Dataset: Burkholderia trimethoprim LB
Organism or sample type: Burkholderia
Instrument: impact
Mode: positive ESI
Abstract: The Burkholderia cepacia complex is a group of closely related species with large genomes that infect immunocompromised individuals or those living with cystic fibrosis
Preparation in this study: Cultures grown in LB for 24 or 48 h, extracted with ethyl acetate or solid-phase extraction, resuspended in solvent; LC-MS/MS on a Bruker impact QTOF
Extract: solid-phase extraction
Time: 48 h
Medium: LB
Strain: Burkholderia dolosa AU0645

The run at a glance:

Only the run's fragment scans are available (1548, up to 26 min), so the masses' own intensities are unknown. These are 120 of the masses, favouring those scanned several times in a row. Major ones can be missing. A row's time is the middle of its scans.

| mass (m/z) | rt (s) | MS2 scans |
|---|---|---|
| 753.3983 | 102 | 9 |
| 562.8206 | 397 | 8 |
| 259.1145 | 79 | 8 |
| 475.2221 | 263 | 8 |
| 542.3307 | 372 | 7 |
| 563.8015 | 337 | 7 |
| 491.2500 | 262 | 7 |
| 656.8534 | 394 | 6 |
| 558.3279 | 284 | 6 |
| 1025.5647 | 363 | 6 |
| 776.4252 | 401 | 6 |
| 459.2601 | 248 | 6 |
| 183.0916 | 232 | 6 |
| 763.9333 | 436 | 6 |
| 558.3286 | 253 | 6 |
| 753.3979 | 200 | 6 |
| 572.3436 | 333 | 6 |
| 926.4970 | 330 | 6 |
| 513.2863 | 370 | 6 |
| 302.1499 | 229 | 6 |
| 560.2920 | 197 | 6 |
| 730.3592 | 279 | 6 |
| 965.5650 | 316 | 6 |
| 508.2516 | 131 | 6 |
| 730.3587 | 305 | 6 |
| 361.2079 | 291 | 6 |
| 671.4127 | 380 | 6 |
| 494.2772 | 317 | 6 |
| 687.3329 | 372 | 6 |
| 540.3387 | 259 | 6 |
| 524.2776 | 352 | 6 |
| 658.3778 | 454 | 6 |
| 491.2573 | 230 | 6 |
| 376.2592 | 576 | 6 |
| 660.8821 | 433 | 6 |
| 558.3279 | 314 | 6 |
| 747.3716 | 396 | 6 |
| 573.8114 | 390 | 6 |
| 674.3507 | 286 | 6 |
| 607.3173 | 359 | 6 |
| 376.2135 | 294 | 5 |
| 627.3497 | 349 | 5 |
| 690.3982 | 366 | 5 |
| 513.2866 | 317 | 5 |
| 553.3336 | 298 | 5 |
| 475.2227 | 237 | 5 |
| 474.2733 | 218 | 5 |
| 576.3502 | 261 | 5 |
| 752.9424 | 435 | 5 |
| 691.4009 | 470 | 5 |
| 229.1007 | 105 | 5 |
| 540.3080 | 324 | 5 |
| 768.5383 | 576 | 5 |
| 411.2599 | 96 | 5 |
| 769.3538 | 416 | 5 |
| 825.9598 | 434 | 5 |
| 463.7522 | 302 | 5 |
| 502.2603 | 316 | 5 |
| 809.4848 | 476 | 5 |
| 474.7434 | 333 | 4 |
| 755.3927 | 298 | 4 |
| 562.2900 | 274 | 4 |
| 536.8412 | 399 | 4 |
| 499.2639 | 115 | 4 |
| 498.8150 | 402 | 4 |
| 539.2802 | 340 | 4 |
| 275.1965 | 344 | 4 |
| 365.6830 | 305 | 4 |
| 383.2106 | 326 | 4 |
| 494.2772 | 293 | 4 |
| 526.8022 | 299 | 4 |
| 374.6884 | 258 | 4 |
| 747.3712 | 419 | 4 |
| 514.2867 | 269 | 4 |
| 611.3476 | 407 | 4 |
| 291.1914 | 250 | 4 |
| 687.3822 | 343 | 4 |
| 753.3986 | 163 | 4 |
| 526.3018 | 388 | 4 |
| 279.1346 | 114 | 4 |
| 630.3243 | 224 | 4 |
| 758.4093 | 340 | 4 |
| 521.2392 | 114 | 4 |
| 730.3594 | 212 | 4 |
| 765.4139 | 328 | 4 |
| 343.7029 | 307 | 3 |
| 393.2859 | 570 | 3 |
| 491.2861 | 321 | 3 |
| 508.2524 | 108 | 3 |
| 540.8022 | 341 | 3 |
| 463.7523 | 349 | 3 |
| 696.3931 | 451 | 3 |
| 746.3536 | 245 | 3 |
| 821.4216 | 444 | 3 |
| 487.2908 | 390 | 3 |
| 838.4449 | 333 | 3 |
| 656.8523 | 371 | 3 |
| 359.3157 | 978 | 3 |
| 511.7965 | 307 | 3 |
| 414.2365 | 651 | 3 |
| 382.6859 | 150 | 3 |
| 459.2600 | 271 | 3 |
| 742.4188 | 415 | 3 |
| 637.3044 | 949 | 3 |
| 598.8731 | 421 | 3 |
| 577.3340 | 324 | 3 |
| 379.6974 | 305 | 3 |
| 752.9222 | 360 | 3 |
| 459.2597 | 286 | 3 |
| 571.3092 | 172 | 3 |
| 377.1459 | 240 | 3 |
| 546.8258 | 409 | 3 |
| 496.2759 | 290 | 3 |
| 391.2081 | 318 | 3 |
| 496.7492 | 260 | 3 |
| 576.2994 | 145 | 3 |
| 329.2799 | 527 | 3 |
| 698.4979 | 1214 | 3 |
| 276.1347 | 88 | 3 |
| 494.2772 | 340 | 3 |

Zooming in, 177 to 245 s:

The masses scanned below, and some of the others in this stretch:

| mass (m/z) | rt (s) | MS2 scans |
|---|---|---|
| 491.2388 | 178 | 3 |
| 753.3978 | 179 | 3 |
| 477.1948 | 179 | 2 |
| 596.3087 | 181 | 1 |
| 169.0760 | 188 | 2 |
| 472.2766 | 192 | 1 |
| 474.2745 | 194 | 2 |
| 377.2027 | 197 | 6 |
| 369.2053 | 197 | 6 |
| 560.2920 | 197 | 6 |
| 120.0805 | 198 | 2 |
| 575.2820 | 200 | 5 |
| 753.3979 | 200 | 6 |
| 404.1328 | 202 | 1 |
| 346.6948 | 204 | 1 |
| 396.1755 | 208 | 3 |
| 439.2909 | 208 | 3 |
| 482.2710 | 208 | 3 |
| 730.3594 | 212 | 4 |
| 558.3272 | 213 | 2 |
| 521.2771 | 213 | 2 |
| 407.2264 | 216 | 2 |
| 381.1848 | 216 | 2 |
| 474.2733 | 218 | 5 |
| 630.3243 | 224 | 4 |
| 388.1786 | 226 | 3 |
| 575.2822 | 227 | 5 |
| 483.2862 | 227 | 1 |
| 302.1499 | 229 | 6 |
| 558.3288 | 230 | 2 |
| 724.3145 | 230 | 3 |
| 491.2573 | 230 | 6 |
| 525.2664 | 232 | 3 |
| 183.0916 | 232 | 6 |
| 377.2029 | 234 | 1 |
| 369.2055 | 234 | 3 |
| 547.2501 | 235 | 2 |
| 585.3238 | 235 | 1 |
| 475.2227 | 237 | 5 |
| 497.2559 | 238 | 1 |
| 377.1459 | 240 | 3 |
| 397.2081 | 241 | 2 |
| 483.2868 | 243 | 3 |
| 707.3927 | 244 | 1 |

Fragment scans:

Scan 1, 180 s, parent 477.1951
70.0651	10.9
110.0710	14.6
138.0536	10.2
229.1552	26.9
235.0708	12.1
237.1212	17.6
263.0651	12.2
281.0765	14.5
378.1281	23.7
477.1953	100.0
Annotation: C20H30N4NaO8+; most likely C20H30N4O8 as [M+Na]+. No structure assigned.
Fragment ions: m/z 477.1953 C20H30N4NaO8+ (precursor); m/z 281.0765 C12H13N2O6+; m/z 263.0651 C12H11N2O5+; m/z 237.1212 C10H18N2NaO3+; m/z 235.0708 C11H11N2O4+; m/z 138.0536 C5H6N4O+•; m/z 110.0710 C5H8N3+; m/z 70.0651 C4H8N+
Structure candidates for C20H30N4O8 [M+Na]+, most likely first: 15% CC(C)C(NC(=O)C1CCCN1C(=O)C(CCC(=O)O)NC(=O)C1CCC(=O)N1)C(=O)O (in silico); 85% other

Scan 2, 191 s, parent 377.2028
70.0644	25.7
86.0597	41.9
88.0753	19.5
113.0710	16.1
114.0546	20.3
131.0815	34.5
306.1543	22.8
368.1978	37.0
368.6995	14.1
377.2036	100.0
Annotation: Small ions: 131.0815 C5H11N2O2+, 114.0546 C5H8NO2+, 113.0710 C5H9N2O+, 88.0753 C4H10NO+, 86.0597 C4H8NO+.

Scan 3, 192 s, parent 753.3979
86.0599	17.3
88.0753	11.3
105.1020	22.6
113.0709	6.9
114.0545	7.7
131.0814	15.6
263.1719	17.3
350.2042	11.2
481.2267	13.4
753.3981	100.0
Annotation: Small ions: 131.0814 C5H11N2O2+, 114.0545 C5H8NO2+, 113.0709 C5H9N2O+, 105.1020 C4H13N2O+, 88.0753 C4H10NO+, 86.0599 C4H8NO+.

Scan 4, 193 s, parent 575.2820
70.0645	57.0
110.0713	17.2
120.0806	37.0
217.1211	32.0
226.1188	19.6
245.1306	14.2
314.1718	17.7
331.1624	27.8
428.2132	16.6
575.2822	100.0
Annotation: [M+H]+ of C27H38N6O8; a weak lead is NC(=O)CCC(NC(=O)C1CCCN1C(=O)C1CCCN1C(=O)C(N)Cc1ccccc1)C(=O)NC(CO)C(=O)O or something close to it. Class: Polypeptides.
Fragment ions: m/z 575.2822 C27H39N6O8+ (precursor); m/z 428.2132 C18H30N5O7+; m/z 226.1188 C10H16N3O3+; m/z 120.0806 C8H10N+; m/z 110.0713 C5H8N3+; m/z 70.0645 C4H8N+

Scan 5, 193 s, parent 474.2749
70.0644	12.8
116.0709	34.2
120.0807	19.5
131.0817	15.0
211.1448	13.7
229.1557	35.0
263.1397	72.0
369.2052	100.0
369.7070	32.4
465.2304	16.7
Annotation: Small ions: 131.0817 C5H11N2O2+, 120.0807 C8H10N+, 116.0709 C5H10NO2+. Commonly read as 120.0807 (phenylalanine immonium), though other structures fit.

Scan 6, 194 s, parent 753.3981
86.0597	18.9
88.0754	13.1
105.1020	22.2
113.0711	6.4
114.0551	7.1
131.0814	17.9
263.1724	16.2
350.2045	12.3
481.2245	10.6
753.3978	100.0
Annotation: Small ions: 131.0814 C5H11N2O2+, 114.0551 C5H8NO2+, 113.0711 C5H9N2O+, 105.1020 C4H13N2O+, 88.0754 C4H10NO+, 86.0597 C4H8NO+. Candidate ion formulas, none certain: C42H53N6O7+ 0.11.

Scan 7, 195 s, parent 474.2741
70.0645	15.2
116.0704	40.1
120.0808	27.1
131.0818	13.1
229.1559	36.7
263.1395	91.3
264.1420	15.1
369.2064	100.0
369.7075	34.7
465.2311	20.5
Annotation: Ion formula probably C21H38N5O7+. What was isolated is the M+2 isotope of that ion.

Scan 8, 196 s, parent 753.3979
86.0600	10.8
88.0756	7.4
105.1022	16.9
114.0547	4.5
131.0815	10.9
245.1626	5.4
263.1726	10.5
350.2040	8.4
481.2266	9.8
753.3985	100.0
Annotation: Small ions: 131.0815 C5H11N2O2+, 114.0547 C5H8NO2+, 105.1022 C4H13N2O+, 88.0756 C4H10NO+, 86.0600 C4H8NO+.

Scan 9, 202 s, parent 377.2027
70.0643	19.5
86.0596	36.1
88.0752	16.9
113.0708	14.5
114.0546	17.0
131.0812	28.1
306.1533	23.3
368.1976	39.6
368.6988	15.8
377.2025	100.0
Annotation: Small ions: 131.0812 C5H11N2O2+, 114.0546 C5H8NO2+, 113.0708 C5H9N2O+, 88.0752 C4H10NO+, 86.0596 C4H8NO+.

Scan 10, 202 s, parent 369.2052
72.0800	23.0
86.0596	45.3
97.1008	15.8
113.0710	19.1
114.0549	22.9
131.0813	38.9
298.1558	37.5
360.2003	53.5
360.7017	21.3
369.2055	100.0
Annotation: Small ions: 131.0813 C5H11N2O2+, 114.0549 C5H8NO2+, 113.0710 C5H9N2O+, 97.1008 C7H13+, 86.0596 C4H8NO+.

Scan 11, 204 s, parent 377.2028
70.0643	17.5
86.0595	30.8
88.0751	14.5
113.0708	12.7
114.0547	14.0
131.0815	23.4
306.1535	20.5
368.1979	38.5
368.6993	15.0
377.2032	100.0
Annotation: Small ions: 131.0815 C5H11N2O2+, 114.0547 C5H8NO2+, 113.0708 C5H9N2O+, 88.0751 C4H10NO+, 86.0595 C4H8NO+.

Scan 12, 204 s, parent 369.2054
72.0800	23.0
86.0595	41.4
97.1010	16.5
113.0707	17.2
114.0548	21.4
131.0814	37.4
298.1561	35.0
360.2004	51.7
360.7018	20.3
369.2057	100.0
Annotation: Small ions: 131.0814 C5H11N2O2+, 114.0548 C5H8NO2+, 113.0707 C5H9N2O+, 97.1010 C7H13+, 86.0595 C4H8NO+.

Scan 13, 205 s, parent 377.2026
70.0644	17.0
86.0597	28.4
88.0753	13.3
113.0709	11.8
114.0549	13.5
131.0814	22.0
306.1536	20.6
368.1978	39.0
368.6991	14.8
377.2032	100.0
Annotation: Small ions: 131.0814 C5H11N2O2+, 114.0549 C5H8NO2+, 113.0709 C5H9N2O+, 88.0753 C4H10NO+, 86.0597 C4H8NO+.

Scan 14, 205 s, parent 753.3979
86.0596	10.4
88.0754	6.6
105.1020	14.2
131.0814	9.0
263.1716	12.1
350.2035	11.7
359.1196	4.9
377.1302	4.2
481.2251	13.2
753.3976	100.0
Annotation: Small ions: 131.0814 C5H11N2O2+, 105.1020 C4H13N2O+, 88.0754 C4H10NO+, 86.0596 C4H8NO+.

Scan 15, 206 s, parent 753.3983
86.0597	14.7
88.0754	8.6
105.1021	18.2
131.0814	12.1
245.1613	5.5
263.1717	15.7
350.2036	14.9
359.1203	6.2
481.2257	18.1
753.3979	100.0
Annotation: Small ions: 131.0814 C5H11N2O2+, 105.1021 C4H13N2O+, 88.0754 C4H10NO+, 86.0597 C4H8NO+.

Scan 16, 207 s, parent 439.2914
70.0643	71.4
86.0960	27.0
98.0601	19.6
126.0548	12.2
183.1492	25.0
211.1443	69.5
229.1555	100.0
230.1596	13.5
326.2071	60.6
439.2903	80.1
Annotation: C22H39N4O5+; most likely C22H38N4O5 as [M+H]+. No structure assigned. Class: Polypeptides.
Fragment ions: m/z 439.2903 C22H39N4O5+ (precursor); m/z 326.2071 C16H28N3O4+; m/z 211.1443 C11H19N2O2+; m/z 183.1492 C10H19N2O+; m/z 126.0548 C6H8NO2+; m/z 98.0601 C5H8NO+; m/z 86.0960 C5H12N+; m/z 70.0643 C4H8N+
Structure candidates for C22H38N4O5 [M+H]+, most likely first: 4% CC(C)CC(N)C(=O)N1CCCC1C(=O)N1CCCC1C(=O)NC(CC(C)C)C(=O)O; 4% CCC(C)C(NC(=O)C1CCCN1C(=O)C1CCCN1C(=O)C(N)CC(C)C)C(=O)O (in silico); 3% CCC(C)C(N)C(=O)N1CCCC1C(=O)N1CCCC1C(=O)NC(C(=O)O)C(C)CC (in silico); 3% CCC(C)C(N)C(=O)N1CCCC1C(=O)N1CCCC1C(=O)NC(CC(C)C)C(=O)O (in silico); 86% other

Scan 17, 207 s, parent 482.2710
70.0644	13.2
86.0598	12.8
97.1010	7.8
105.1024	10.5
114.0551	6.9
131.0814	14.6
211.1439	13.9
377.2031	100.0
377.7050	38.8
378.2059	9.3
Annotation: Small ions: 131.0814 C5H11N2O2+, 114.0551 C5H8NO2+, 105.1024 C4H13N2O+, 97.1010 C7H13+, 86.0598 C4H8NO+.

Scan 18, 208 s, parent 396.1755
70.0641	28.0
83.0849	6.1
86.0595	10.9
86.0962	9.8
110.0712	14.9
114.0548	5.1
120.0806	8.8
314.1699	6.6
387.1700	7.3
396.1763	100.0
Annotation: Small ions: 120.0806 C8H10N+, 114.0548 C5H8NO2+, 110.0712 C5H8N3+, 86.0962 C5H12N+, 86.0595 C4H8NO+, 83.0849 C6H11+. Commonly read as 120.0806 (phenylalanine immonium), 110.0712 (histidine immonium), 86.0962 (leucine or isoleucine immonium), though other structures fit.

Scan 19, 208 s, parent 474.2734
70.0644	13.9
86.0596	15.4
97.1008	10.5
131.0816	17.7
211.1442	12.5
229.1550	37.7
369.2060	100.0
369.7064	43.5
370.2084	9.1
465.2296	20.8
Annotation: Small ions: 131.0816 C5H11N2O2+, 97.1008 C7H13+, 86.0596 C4H8NO+.

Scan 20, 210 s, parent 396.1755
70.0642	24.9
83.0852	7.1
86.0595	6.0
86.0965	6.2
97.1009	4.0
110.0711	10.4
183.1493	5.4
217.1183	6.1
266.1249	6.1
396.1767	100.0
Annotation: Small ions: 110.0711 C5H8N3+, 97.1009 C7H13+, 86.0965 C5H12N+, 86.0595 C4H8NO+, 83.0852 C6H11+. Commonly read as 110.0711 (histidine immonium), 86.0965 (leucine or isoleucine immonium), though other structures fit.

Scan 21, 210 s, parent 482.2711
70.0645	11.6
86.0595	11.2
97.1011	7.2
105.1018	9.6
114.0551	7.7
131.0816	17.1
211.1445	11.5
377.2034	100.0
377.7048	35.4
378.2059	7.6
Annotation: Small ions: 131.0816 C5H11N2O2+, 114.0551 C5H8NO2+, 105.1018 C4H13N2O+, 97.1011 C7H13+, 86.0595 C4H8NO+, 70.0645 C4H8N+.

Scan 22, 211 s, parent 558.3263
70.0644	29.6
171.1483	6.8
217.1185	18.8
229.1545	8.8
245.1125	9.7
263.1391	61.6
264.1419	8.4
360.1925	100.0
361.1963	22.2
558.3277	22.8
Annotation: Likely CC(C)C(N)C(=O)NC(C(=O)N1CCCC1C(=O)N1CCCC1C(=O)NC(Cc1ccccc1)C(=O)O)C(C)C or a close isomer (C29H43N5O6, [M+H]+). Class: Polypeptides.
Fragment ions: m/z 558.3277 C29H44N5O6+ (precursor); m/z 263.1391 C14H19N2O3+; m/z 245.1125 C10H17N2O5+; m/z 229.1545 C11H21N2O3+; m/z 217.1185 C9H17N2O4+; m/z 171.1483 C9H19N2O+; m/z 70.0644 C4H8N+

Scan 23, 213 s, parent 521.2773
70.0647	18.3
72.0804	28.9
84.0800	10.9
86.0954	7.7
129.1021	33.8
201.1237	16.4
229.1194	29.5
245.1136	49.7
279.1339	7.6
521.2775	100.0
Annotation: Small ions: 129.1021 C6H13N2O+, 72.0804 C4H10N+, 70.0647 C4H8N+. Commonly read as 70.0647 (proline immonium), though other structures fit.

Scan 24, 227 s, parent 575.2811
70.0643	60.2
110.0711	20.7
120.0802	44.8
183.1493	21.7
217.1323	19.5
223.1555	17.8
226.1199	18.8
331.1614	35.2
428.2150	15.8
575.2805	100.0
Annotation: Likely NC(=O)CCC(NC(=O)C1CCCN1C(=O)C1CCCN1C(=O)C(N)Cc1ccccc1)C(=O)NC(CO)C(=O)O or a close isomer (C27H38N6O8, [M+H]+). Class: Polypeptides.
Fragment ions: m/z 575.2805 C27H39N6O8+ (precursor); m/z 331.1614 C13H23N4O6+; m/z 226.1199 C12H18O4+•; m/z 223.1555 C11H19N4O+; m/z 217.1323 C11H15N5+•; m/z 183.1493 C10H19N2O+; m/z 120.0802 C8H10N+; m/z 110.0711 C5H8N3+; m/z 70.0643 C4H8N+

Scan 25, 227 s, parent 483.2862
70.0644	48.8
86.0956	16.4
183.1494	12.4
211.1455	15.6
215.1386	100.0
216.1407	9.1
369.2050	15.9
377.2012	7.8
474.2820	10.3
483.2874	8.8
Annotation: Small ions: 70.0644 C4H8N+. Commonly read as 70.0644 (proline immonium), though other structures fit.

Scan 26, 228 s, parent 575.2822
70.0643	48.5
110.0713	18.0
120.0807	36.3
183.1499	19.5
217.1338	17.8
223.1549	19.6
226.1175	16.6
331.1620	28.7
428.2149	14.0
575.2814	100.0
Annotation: Likely NC(=O)CCC(NC(=O)C1CCCN1C(=O)C1CCCN1C(=O)C(N)Cc1ccccc1)C(=O)NC(CO)C(=O)O or a close isomer (C27H38N6O8, [M+H]+).
Fragment ions: m/z 575.2814 C27H39N6O8+ (precursor); m/z 226.1175 C10H16N3O3+; m/z 223.1549 C11H19N4O+; m/z 217.1338 C13H17N2O+; m/z 183.1499 C10H19N2O+; m/z 120.0807 C8H10N+; m/z 110.0713 C5H8N3+; m/z 70.0643 C4H8N+

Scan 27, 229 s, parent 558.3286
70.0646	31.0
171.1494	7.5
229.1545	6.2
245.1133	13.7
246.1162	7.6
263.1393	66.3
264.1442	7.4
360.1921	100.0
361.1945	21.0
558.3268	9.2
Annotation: Likely CC(C)C(N)C(=O)NC(C(=O)N1CCCC1C(=O)N1CCCC1C(=O)NC(Cc1ccccc1)C(=O)O)C(C)C or a close isomer (C29H43N5O6, [M+H]+). Class: Polypeptides.
Fragment ions: m/z 558.3268 C29H44N5O6+ (precursor); m/z 360.1921 C19H26N3O4+; m/z 263.1393 C14H19N2O3+; m/z 245.1133 C10H17N2O5+; m/z 229.1545 C11H21N2O3+; m/z 171.1494 C9H19N2O+; m/z 70.0646 C4H8N+

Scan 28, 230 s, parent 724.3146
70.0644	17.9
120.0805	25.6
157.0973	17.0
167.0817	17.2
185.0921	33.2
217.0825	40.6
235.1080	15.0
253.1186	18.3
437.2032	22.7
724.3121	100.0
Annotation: C31H46N7O13+; most likely C31H45N7O13 as [M+H]+. No structure assigned.
Fragment ions: m/z 724.3121 C31H46N7O13+ (precursor); m/z 437.2032 C20H29N4O7+; m/z 235.1080 C12H15N2O3+; m/z 185.0921 C8H13N2O3+; m/z 167.0817 C8H11N2O2+; m/z 157.0973 C7H13N2O2+; m/z 120.0805 C8H10N+; m/z 70.0644 C4H8N+

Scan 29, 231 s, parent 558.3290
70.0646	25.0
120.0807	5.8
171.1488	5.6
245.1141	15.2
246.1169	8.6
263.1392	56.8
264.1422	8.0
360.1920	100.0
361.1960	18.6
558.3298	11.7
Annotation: Likely CC(C)C(N)C(=O)NC(C(=O)N1CCCC1C(=O)N1CCCC1C(=O)NC(Cc1ccccc1)C(=O)O)C(C)C or a close isomer (C29H43N5O6, [M+H]+). Class: Polypeptides.
Fragment ions: m/z 558.3298 C29H44N5O6+ (precursor); m/z 360.1920 C19H26N3O4+; m/z 263.1392 C14H19N2O3+; m/z 171.1488 C9H19N2O+; m/z 120.0807 C8H10N+; m/z 70.0646 C4H8N+

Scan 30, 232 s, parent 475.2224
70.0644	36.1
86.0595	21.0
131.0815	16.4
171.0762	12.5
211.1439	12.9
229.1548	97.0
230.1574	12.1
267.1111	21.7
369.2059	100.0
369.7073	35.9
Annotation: C20H35N4O7S+; most likely C20H34N4O7S as [M+H]+. No structure assigned.
Fragment ions: m/z 267.1111 C8H19N4O4S+; m/z 229.1548 C11H21N2O3+; m/z 211.1439 C11H19N2O2+; m/z 171.0762 C7H11N2O3+; m/z 131.0815 C5H11N2O2+; m/z 86.0595 C4H8NO+; m/z 70.0644 C4H8N+

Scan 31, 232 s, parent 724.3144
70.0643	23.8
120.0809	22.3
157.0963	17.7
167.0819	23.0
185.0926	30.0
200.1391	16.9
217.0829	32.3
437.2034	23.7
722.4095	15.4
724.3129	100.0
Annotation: C31H46N7O13+; most likely C31H45N7O13 as [M+H]+. No structure assigned.
Fragment ions: m/z 724.3129 C31H46N7O13+ (precursor); m/z 437.2034 C20H29N4O7+; m/z 217.0829 C9H9N6O+; m/z 200.1391 C9H18N3O2+; m/z 185.0926 C8H13N2O3+; m/z 167.0819 C8H11N2O2+; m/z 157.0963 C7H13N2O2+; m/z 120.0809 C8H10N+; m/z 70.0643 C4H8N+
Structure candidates for C31H45N7O13 [M+H]+, most likely first: 10% CC(NC(=O)C(CCC(=O)O)NC(=O)C(N)CO)C(=O)N1CCCC1C(=O)NC(CO)C(=O)NC(Cc1ccccc1)C(=O)NC(CO)C(=O)O (in silico); 90% other

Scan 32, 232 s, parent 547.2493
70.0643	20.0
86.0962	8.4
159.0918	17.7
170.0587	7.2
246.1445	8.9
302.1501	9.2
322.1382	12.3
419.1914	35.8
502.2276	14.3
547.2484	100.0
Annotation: C25H35N6O8+; most likely C25H34N6O8 as [M+H]+. No structure assigned. A better scan would help confirm this.
Fragment ions: m/z 547.2484 C25H35N6O8+ (precursor); m/z 502.2276 C24H32N5O7+ (loss of CH3NO); m/z 419.1914 C20H27N4O6+; m/z 302.1501 C16H20N3O3+; m/z 246.1445 C10H20N3O4+; m/z 170.0587 C9H6N4+•; m/z 159.0918 C10H11N2+; m/z 86.0962 C5H12N+; m/z 70.0643 C4H8N+
Structure candidates for C25H34N6O8 [M+H]+, most likely first: 16% CC(C)C(NC(=O)C(CCC(N)=O)NC(=O)C(CC(=O)O)NC(=O)C(N)Cc1c[nH]c2ccccc12)C(=O)O (in silico); 84% other

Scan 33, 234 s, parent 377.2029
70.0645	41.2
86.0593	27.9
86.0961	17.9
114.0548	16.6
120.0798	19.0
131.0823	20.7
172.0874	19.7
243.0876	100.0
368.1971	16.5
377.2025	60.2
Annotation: Small ions: 114.0548 C5H8NO2+, 86.0961 C5H12N+, 86.0593 C4H8NO+, 70.0645 C4H8N+. Commonly read as 86.0961 (leucine or isoleucine immonium), 70.0645 (proline immonium), though other structures fit.

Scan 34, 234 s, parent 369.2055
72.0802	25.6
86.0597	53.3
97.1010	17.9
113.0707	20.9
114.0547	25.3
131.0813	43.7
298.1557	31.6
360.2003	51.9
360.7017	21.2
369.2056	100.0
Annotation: Small ions: 131.0813 C5H11N2O2+, 114.0547 C5H8NO2+, 113.0707 C5H9N2O+, 97.1010 C7H13+, 86.0597 C4H8NO+, 72.0802 C4H10N+.

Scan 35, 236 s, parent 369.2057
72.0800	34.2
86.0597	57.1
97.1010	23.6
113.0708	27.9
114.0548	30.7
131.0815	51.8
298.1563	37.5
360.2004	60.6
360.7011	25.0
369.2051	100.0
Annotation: Small ions: 131.0815 C5H11N2O2+, 114.0548 C5H8NO2+, 113.0708 C5H9N2O+, 97.1010 C7H13+, 86.0597 C4H8NO+.

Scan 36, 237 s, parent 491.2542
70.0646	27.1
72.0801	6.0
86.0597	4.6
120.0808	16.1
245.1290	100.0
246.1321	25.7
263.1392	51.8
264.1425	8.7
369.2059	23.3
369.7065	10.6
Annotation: Ion formula probably C21H39N4O7S+. This spectrum alone may not be enough to confirm it.
Fragment ions: m/z 369.2059 C15H33N2O6S+; m/z 263.1392 C14H19N2O3+; m/z 245.1290 C14H17N2O2+; m/z 120.0808 C8H10N+; m/z 86.0597 C4H8NO+; m/z 72.0801 C4H10N+; m/z 70.0646 C4H8N+

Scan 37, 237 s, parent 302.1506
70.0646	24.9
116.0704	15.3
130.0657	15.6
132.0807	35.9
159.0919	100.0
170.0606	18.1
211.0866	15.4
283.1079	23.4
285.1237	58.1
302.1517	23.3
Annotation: Likely trp-pro, NC(Cc1c[nH]c2ccccc12)C(=O)N1CCCC1C(=O)O or a close isomer (C16H19N3O3, [M+H]+).
Fragment ions: m/z 302.1517 C16H20N3O3+ (precursor); m/z 285.1237 C16H17N2O3+ (loss of NH3); m/z 211.0866 C13H11N2O+ (loss of C3H9NO2); m/z 170.0606 C11H8NO+; m/z 159.0919 C10H11N2+; m/z 132.0807 C9H10N+; m/z 130.0657 C9H8N+; m/z 116.0704 C5H10NO2+; m/z 70.0646 C4H8N+

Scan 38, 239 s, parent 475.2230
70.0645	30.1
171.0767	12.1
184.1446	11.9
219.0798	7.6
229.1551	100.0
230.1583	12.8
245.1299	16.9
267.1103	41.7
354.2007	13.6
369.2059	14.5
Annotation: C20H35N4O7S+; most likely C20H34N4O7S as [M+H]+. No structure assigned.
Fragment ions: m/z 354.2007 C17H28N3O5+; m/z 267.1103 C13H17NO5+•; m/z 229.1551 C11H21N2O3+; m/z 184.1446 C9H18N3O+; m/z 171.0767 C7H11N2O3+; m/z 70.0645 C4H8N+

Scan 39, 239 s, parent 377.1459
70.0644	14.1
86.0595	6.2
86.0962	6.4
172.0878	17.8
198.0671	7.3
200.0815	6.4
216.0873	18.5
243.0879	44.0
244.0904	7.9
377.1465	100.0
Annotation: Tentatively Riboflavin, Cc1cc2nc3c(=O)[nH]c(=O)nc-3n(CC(O)C(O)C(O)CO)c2cc1C (C17H20N4O6, [M+H]+).
Fragment ions: m/z 377.1465 C17H21N4O6+ (precursor); m/z 243.0879 C12H11N4O2+; m/z 216.0873 C9H14NO5+; m/z 200.0815 C11H10N3O+; m/z 198.0671 C13H10O2+•; m/z 172.0878 C12H12O+•; m/z 86.0962 C5H12N+; m/z 86.0595 C4H8NO+; m/z 70.0644 C4H8N+
Structure candidates for C17H20N4O6 [M+H]+, most likely first: 65% Riboflavin, Cc1cc2nc3c(=O)[nH]c(=O)nc-3n(CC(O)C(O)C(O)CO)c2cc1C; 10% Cc1cc2nc3[nH]c(=O)n(CC(O)C(O)C(O)CO)c(=O)c3nc2cc1C; 5% Cc1cccc2c1nc1c(=O)n(C)c(=O)nc-1n2CC(O)C(O)C(O)CO; 4% Cc1cc2nc(-c3nnco3)c(=O)n(CC(O)C(O)C(O)CO)c2cc1C; 16% other

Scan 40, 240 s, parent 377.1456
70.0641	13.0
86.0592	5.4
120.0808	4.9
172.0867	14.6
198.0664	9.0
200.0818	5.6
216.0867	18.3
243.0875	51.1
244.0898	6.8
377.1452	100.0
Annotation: Tentatively Riboflavin, Cc1cc2nc3c(=O)[nH]c(=O)nc-3n(CC(O)C(O)C(O)CO)c2cc1C (C17H20N4O6, [M+H]+). Class: Pteridines and derivatives.
Fragment ions: m/z 377.1452 C17H21N4O6+ (precursor); m/z 243.0875 C12H11N4O2+; m/z 216.0867 C9H14NO5+; m/z 200.0818 C11H10N3O+; m/z 198.0664 C11H8N3O+; m/z 172.0867 C10H10N3+; m/z 120.0808 C8H10N+; m/z 86.0592 C4H8NO+; m/z 70.0641 C4H8N+
Structure candidates for C17H20N4O6 [M+H]+, most likely first: 67% Riboflavin, Cc1cc2nc3c(=O)[nH]c(=O)nc-3n(CC(O)C(O)C(O)CO)c2cc1C; 10% Cc1cc2nc3[nH]c(=O)n(CC(O)C(O)C(O)CO)c(=O)c3nc2cc1C; 5% Cc1cccc2c1nc1c(=O)n(C)c(=O)nc-1n2CC(O)C(O)C(O)CO; 4% Cc1cc2nc(-c3nnco3)c(=O)n(CC(O)C(O)C(O)CO)c2cc1C; 14% other

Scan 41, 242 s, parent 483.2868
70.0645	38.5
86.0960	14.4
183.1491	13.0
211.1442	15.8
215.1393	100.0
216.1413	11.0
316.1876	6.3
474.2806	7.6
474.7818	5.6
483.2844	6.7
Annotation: Small ions: 86.0960 C5H12N+, 70.0645 C4H8N+. Commonly read as 70.0645 (proline immonium), though other structures fit.

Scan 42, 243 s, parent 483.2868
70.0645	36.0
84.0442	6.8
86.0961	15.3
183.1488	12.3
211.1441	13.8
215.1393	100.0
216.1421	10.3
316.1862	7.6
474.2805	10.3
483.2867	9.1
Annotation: Small ions: 86.0961 C5H12N+, 84.0442 C4H6NO+, 70.0645 C4H8N+. Commonly read as 86.0961 (leucine or isoleucine immonium), 70.0645 (proline immonium), though other structures fit.

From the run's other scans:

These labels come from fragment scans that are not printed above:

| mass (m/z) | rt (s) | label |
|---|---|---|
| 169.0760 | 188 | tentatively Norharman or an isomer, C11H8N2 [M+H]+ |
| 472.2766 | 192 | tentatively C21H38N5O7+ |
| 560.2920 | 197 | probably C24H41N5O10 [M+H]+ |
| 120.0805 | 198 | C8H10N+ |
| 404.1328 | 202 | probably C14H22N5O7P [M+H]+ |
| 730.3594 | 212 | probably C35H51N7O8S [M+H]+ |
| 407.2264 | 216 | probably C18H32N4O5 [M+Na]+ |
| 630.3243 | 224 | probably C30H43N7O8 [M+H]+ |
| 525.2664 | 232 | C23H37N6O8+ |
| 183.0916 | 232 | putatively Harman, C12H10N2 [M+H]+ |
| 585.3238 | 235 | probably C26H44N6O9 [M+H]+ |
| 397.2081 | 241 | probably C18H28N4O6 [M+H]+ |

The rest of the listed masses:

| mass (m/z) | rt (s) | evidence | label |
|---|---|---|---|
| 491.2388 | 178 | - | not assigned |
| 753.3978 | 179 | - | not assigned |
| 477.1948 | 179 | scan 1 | probably C20H30N4O8 [M+Na]+ |
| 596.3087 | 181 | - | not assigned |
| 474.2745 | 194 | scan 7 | perhaps an isotope peak of C21H38N5O7+ |
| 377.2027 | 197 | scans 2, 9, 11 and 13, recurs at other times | not assigned (perhaps background, or a peak's tail) |
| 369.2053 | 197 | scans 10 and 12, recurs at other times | not assigned (perhaps background, or a peak's tail) |
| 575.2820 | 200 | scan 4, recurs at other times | tentatively NC(=O)CCC(NC(=O)C1CCCN1C(=O)C1CCCN1C(=O)C(N)Cc1ccccc1)C(=O)NC(CO)C(=O)O or an isomer, C27H38N6O8 [M+H]+ (perhaps background, or a peak's tail) |
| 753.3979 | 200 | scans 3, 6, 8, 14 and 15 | not assigned |
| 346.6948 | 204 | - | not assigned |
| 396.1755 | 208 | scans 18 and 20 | not assigned |
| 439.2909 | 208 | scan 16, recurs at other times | probably C22H38N4O5 [M+H]+ (perhaps background, or a peak's tail) |
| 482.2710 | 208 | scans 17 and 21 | not assigned |
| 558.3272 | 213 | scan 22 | likely CC(C)C(N)C(=O)NC(C(=O)N1CCCC1C(=O)N1CCCC1C(=O)NC(Cc1ccccc1)C(=O)O)C(C)C or an isomer, C29H43N5O6 [M+H]+ |
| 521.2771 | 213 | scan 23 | not assigned |
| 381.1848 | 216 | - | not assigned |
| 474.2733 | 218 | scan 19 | not assigned |
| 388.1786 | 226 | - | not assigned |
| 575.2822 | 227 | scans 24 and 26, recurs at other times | likely NC(=O)CCC(NC(=O)C1CCCN1C(=O)C1CCCN1C(=O)C(N)Cc1ccccc1)C(=O)NC(CO)C(=O)O or an isomer, C27H38N6O8 [M+H]+ (perhaps background, or a peak's tail) |
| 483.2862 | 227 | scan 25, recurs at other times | not assigned (perhaps background, or a peak's tail) |
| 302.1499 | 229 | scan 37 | likely trp-pro or an isomer, C16H19N3O3 [M+H]+ |
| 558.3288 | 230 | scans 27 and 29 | likely CC(C)C(N)C(=O)NC(C(=O)N1CCCC1C(=O)N1CCCC1C(=O)NC(Cc1ccccc1)C(=O)O)C(C)C or an isomer, C29H43N5O6 [M+H]+ |
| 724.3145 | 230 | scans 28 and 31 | probably C31H45N7O13 [M+H]+ |
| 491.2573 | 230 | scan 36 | tentatively C21H39N4O7S+ |
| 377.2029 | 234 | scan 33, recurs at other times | not assigned (perhaps background, or a peak's tail) |
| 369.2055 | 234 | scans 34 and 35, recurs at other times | not assigned (perhaps background, or a peak's tail) |
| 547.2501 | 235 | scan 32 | probably C25H34N6O8 [M+H]+ |
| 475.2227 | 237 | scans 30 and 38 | probably C20H34N4O7S [M+H]+ |
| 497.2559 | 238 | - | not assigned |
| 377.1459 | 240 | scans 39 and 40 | tentatively Riboflavin, C17H20N4O6 [M+H]+ |
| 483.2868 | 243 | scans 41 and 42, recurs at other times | not assigned (perhaps background, or a peak's tail) |
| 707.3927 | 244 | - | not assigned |